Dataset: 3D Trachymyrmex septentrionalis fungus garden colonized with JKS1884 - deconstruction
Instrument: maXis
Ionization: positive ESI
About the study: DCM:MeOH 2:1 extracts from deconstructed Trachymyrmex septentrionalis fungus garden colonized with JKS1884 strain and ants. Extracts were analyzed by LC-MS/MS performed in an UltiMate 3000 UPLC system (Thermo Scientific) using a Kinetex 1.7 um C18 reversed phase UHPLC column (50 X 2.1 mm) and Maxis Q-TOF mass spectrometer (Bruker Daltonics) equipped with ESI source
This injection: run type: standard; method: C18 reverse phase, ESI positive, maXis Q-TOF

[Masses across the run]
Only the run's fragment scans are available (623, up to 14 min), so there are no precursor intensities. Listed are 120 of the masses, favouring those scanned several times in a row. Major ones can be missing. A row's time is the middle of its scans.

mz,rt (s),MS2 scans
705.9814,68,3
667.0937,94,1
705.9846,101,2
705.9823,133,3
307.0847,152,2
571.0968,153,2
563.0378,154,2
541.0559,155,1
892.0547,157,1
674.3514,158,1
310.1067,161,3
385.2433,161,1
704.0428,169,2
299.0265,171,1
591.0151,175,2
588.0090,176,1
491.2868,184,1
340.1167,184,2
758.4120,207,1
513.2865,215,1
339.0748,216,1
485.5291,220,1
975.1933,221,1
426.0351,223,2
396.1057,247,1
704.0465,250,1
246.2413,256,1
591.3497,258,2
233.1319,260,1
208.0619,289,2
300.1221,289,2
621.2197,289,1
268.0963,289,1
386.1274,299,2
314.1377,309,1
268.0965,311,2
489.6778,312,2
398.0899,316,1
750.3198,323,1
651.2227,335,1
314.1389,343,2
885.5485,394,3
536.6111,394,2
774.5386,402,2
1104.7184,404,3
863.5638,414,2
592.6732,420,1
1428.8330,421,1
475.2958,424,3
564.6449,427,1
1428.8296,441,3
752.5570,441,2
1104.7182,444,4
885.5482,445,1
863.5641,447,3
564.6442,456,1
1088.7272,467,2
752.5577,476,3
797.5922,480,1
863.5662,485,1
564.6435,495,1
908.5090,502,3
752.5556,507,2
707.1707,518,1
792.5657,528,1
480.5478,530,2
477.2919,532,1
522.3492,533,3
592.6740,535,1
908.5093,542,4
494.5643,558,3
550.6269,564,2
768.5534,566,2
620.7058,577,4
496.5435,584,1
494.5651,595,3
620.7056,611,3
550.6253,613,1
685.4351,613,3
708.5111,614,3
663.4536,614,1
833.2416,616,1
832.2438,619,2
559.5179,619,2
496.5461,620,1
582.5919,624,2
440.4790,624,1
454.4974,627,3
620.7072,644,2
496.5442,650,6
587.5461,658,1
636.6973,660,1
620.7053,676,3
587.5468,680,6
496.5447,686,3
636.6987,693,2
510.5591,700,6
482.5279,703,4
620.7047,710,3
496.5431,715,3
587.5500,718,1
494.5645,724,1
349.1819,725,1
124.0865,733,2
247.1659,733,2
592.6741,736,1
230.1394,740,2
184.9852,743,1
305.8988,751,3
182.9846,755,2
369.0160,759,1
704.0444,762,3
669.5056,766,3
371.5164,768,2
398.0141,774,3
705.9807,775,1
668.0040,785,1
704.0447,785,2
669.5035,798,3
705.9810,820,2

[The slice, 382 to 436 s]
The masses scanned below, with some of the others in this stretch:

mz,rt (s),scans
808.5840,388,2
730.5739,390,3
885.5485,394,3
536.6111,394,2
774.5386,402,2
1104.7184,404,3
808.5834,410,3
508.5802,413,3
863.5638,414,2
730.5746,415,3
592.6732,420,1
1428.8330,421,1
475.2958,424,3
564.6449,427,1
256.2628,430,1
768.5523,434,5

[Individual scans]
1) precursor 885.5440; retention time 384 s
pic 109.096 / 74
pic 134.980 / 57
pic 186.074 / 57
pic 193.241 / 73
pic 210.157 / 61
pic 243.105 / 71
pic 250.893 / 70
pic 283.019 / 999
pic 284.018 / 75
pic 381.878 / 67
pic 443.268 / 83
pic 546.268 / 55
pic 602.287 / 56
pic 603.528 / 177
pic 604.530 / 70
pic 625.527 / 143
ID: C45H83NaO13P+; most likely C45H83O13P as [M+Na]+. No structure assigned. Likely class: Glycerophospholipids.
Fragment ions:
- m/z 625.527 C36H75NaO4P+
- m/z 443.268 C25H41NaO3P+
- m/z 283.019 C6H13NaO9P+

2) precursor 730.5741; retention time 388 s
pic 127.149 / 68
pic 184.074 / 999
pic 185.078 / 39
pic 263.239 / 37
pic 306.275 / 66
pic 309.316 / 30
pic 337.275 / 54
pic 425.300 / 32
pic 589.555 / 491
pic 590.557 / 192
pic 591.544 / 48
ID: Composition C41H81NO7P+; not identified further.
Fragment ions:
- m/z 589.555 C39H73O3+
- m/z 337.275 C21H37O3+
- m/z 184.074 C5H15NO4P+
- m/z 127.149 C9H19+

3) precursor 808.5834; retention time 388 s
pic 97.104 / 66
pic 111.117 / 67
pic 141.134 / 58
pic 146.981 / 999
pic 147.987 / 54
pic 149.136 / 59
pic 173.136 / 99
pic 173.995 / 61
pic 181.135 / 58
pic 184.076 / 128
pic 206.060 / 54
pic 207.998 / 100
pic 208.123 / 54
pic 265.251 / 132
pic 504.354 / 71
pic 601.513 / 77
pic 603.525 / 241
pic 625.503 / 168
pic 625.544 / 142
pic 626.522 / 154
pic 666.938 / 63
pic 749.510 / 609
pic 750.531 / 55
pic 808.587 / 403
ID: Tentative composition C46H83NO8P+.

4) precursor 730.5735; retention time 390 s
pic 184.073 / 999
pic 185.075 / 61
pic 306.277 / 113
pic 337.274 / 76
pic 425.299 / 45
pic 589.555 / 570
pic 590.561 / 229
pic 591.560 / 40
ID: Composition C41H81NO7P+; not identified further.
Fragment ions:
- m/z 589.555 C39H73O3+
- m/z 337.274 C21H37O3+
- m/z 184.073 C5H15NO4P+

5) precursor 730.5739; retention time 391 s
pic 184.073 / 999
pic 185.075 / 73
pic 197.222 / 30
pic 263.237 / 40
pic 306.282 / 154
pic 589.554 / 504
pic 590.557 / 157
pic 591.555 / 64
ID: Composition C41H81NO7P+; not identified further. Likely class: Glycerophospholipids.
Fragment ions:
- m/z 589.554 C39H73O3+
- m/z 184.073 C5H15NO4P+

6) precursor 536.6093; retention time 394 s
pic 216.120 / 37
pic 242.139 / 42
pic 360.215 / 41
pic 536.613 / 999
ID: Tentative composition C37H78N+. This scan alone may not settle the call.

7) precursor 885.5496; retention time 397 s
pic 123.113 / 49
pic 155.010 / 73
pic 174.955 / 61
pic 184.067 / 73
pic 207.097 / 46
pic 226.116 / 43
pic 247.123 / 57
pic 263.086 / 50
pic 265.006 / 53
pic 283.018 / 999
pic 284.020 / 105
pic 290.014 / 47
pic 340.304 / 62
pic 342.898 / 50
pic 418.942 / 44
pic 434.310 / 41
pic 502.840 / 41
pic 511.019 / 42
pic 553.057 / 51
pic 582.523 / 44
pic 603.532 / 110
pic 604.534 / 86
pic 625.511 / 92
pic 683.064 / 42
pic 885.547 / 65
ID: Tentative composition C45H83NaO13P+. This scan alone may not settle the call.

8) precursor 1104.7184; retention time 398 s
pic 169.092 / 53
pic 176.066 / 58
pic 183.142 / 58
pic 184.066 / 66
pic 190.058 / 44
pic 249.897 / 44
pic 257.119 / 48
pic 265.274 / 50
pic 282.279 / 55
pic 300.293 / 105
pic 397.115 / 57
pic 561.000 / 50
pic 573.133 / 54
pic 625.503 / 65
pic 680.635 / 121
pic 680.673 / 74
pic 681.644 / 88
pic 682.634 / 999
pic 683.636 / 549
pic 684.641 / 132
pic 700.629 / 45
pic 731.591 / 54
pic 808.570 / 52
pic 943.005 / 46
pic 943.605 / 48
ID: Tentative composition C54H107NO19P+.
Fragment ions:
- m/z 808.570 C42H83NO11P+
- m/z 682.634 C42H84NO5+
- m/z 681.644 C43H85O5+
- m/z 625.503 C37H69O7+
- m/z 282.279 C18H36NO+
Candidates for C54H106NO19P [M+H]+, with the chance of each:
- MIPC-D (C24), CCCCCCCCCCCCCCCCCCCCCC(O)C(O)C(=O)NC(COP(=O)(O)OC1C(O)C(O)C(O)C(O)C1OC1OC(CO)C(O)C(O)C1O)C(O)C(O)CCCCCCCCCCCCCC (0.20)
- not listed (0.80)

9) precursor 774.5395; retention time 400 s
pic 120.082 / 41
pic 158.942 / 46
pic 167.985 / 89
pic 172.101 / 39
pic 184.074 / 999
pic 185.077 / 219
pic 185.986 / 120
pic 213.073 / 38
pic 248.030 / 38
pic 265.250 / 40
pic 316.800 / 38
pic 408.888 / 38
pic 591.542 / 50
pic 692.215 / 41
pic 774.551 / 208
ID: Formula only (level 4): ion C45H77NO7P+; adduct uncertain.
Fragment ions:
- m/z 774.551 C45H77NO7P+ (precursor)
- m/z 184.074 C5H15NO4P+
- m/z 120.082 C8H10N+

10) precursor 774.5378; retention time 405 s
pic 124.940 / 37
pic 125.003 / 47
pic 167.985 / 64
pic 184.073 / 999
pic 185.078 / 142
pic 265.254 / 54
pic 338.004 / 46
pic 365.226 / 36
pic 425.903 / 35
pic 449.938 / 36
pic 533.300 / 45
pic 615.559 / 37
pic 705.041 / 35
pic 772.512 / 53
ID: The ion is best explained as C45H77NO7P+.
Fragment ions:
- m/z 265.254 C18H33O+
- m/z 184.073 C5H15NO4P+

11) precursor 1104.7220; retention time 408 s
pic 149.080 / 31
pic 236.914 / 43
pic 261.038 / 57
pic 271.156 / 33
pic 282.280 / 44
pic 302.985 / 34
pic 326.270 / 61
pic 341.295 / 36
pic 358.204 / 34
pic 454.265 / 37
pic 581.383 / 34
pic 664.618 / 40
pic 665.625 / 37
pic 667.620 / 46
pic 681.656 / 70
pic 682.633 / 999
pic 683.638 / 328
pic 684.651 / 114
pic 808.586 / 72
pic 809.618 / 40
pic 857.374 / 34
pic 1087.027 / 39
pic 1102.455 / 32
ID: [M+H]+ of C54H106NO19P; a weak lead is MIPC-D (C24), CCCCCCCCCCCCCCCCCCCCCC(O)C(O)C(=O)NC(COP(=O)(O)OC1C(O)C(O)C(O)C(O)C1OC1OC(CO)C(O)C(O)C1O)C(O)C(O)CCCCCCCCCCCCCC or something close to it.
Fragment ions:
- m/z 684.651 C42H86NO5+
- m/z 682.633 C42H84NO5+
- m/z 326.270 C19H36NO3+
- m/z 282.280 C18H36NO+
- m/z 261.038 C6H14O9P+
Candidates for C54H106NO19P [M+H]+, with the chance of each:
- MIPC-D (C24), CCCCCCCCCCCCCCCCCCCCCC(O)C(O)C(=O)NC(COP(=O)(O)OC1C(O)C(O)C(O)C(O)C1OC1OC(CO)C(O)C(O)C1O)C(O)C(O)CCCCCCCCCCCCCC (0.16)
- not listed (0.84)

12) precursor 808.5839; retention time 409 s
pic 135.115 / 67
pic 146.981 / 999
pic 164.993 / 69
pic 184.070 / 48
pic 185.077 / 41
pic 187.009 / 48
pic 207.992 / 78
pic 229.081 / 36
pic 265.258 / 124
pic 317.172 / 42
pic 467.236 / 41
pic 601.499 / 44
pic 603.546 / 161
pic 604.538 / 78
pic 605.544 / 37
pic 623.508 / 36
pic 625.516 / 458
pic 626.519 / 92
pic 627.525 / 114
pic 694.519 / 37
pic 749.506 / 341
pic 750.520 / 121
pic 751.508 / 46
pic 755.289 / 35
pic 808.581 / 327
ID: Composition C44H84NNaO8P+; not identified further.

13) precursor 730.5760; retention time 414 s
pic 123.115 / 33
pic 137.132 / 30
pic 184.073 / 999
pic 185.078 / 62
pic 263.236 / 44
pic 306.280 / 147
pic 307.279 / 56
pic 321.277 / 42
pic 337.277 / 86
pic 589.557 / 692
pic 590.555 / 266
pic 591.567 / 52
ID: Composition C41H81NO7P+; not identified further. Likely class: Glycerophospholipids.
Fragment ions:
- m/z 590.555 C38H72NO3+
- m/z 589.557 C39H73O3+
- m/z 306.280 C20H36NO+
- m/z 263.236 C18H31O+

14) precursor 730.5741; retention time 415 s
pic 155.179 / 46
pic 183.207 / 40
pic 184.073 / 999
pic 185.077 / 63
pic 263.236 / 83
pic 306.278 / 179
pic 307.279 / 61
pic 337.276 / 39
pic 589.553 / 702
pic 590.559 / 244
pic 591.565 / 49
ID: Composition C41H81NO7P+; not identified further.
Fragment ions:
- m/z 306.278 C20H36NO+
- m/z 184.073 C5H15NO4P+
- m/z 155.179 C11H23+

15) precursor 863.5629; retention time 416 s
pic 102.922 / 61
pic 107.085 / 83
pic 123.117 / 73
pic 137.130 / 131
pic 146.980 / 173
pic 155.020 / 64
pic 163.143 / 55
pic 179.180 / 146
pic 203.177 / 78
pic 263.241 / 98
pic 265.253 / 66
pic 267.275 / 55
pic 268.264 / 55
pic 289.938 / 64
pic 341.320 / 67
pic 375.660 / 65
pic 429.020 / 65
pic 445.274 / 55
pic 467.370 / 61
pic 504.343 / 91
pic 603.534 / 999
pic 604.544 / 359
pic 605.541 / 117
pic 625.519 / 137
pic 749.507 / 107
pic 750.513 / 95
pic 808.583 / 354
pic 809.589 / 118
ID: C45H84O13P+; most likely C45H83O13P as [M+H]+. No structure assigned.
Fragment ions:
- m/z 625.519 C34H74O7P+
- m/z 604.544 C39H72O4+•
- m/z 603.534 C39H71O4+
- m/z 467.370 C35H47+
- m/z 341.320 C25H41+
- m/z 265.253 C18H33O+
- m/z 179.180 C13H23+
- m/z 123.117 C9H15+
- m/z 107.085 C8H11+

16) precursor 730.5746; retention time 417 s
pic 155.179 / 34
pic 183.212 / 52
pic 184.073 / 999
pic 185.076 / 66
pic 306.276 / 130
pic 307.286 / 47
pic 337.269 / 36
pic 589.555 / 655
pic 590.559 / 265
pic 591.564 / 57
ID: Composition C41H81NO7P+; not identified further.
Fragment ions:
- m/z 589.555 C39H73O3+
- m/z 184.073 C5H15NO4P+
- m/z 183.212 C13H27+

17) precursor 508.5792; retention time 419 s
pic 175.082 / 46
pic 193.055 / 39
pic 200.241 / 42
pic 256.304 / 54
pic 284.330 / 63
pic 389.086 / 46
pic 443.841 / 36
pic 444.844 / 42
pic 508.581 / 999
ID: Tentative composition C35H74N+. This scan alone may not settle the call.

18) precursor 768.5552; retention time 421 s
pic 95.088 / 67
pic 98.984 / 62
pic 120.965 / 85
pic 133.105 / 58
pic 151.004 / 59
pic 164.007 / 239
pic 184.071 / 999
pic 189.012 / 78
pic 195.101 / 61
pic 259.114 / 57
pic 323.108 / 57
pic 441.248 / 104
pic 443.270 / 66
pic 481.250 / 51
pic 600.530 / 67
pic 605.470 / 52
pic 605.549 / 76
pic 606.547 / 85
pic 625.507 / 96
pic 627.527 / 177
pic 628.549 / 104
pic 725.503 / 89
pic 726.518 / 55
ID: Composition C43H79NO8P+; not identified further.

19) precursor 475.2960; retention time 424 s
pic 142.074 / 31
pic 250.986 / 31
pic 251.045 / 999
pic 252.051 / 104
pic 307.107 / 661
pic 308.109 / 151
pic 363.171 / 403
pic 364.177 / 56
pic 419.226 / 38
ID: Tentative composition C28H44O4P+. This scan alone may not settle the call.

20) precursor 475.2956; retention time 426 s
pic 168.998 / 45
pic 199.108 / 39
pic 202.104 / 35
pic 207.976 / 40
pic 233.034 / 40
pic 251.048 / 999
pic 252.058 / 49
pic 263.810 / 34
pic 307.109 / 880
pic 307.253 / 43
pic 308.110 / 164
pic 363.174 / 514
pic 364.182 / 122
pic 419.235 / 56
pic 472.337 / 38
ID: C28H44O4P+; most likely C28H43O4P as [M+H]+. No structure assigned. Likely class: Organic phosphoric acids and derivatives.
Fragment ions:
- m/z 419.235 C24H36O4P+ loss of C4H8
- m/z 364.182 C20H29O4P+•
- m/z 363.174 C20H28O4P+
- m/z 307.109 C16H20O4P+
- m/z 251.048 C12H12O4P+

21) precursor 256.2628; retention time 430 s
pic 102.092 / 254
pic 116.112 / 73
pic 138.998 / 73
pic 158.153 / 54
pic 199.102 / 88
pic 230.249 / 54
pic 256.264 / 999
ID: Composition C16H34NO+; not identified further.
Fragment ions:
- m/z 256.264 C16H34NO+ (precursor)
- m/z 230.249 C14H32NO+ loss of C2H2
- m/z 102.092 C5H12NO+
Candidates for C16H33NO [M+H]+, with the chance of each:
- N-(9-methyldecyl)pentanamide, CCCCC(=O)NCCCCCCCCC(C)C (0.26)
- N-undecylpentanamide, CCCCCCCCCCCNC(=O)CCCC (0.13)
- Palmitamide, CCCCCCCCCCCCCCCC(N)=O (0.05)
- not listed (0.56)

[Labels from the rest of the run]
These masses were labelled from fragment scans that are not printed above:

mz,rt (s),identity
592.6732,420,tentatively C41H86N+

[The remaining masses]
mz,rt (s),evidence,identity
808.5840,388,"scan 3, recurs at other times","tentatively C46H83NO8P+ (perhaps background, or a peak's tail)"
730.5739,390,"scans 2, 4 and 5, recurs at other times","C41H81NO7P+ (perhaps background, or a peak's tail)"
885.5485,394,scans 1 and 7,probably C45H83O13P [M+Na]+
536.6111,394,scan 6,tentatively C37H78N+
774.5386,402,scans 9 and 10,C45H77NO7P+
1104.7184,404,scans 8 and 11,"tentatively MIPC-D (C24) or an isomer, C54H106NO19P [M+H]+"
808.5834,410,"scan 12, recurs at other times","probably C44H84NNaO8P+ (perhaps background, or a peak's tail)"
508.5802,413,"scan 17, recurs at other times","tentatively C35H74N+ (perhaps background, or a peak's tail)"
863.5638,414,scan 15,probably C45H83O13P [M+H]+
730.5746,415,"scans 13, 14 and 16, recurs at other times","C41H81NO7P+ (perhaps background, or a peak's tail)"
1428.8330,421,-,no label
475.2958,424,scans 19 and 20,probably C28H43O4P [M+H]+
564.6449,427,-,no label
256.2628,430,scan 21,C16H34NO+
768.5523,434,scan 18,probably C43H79NO8P+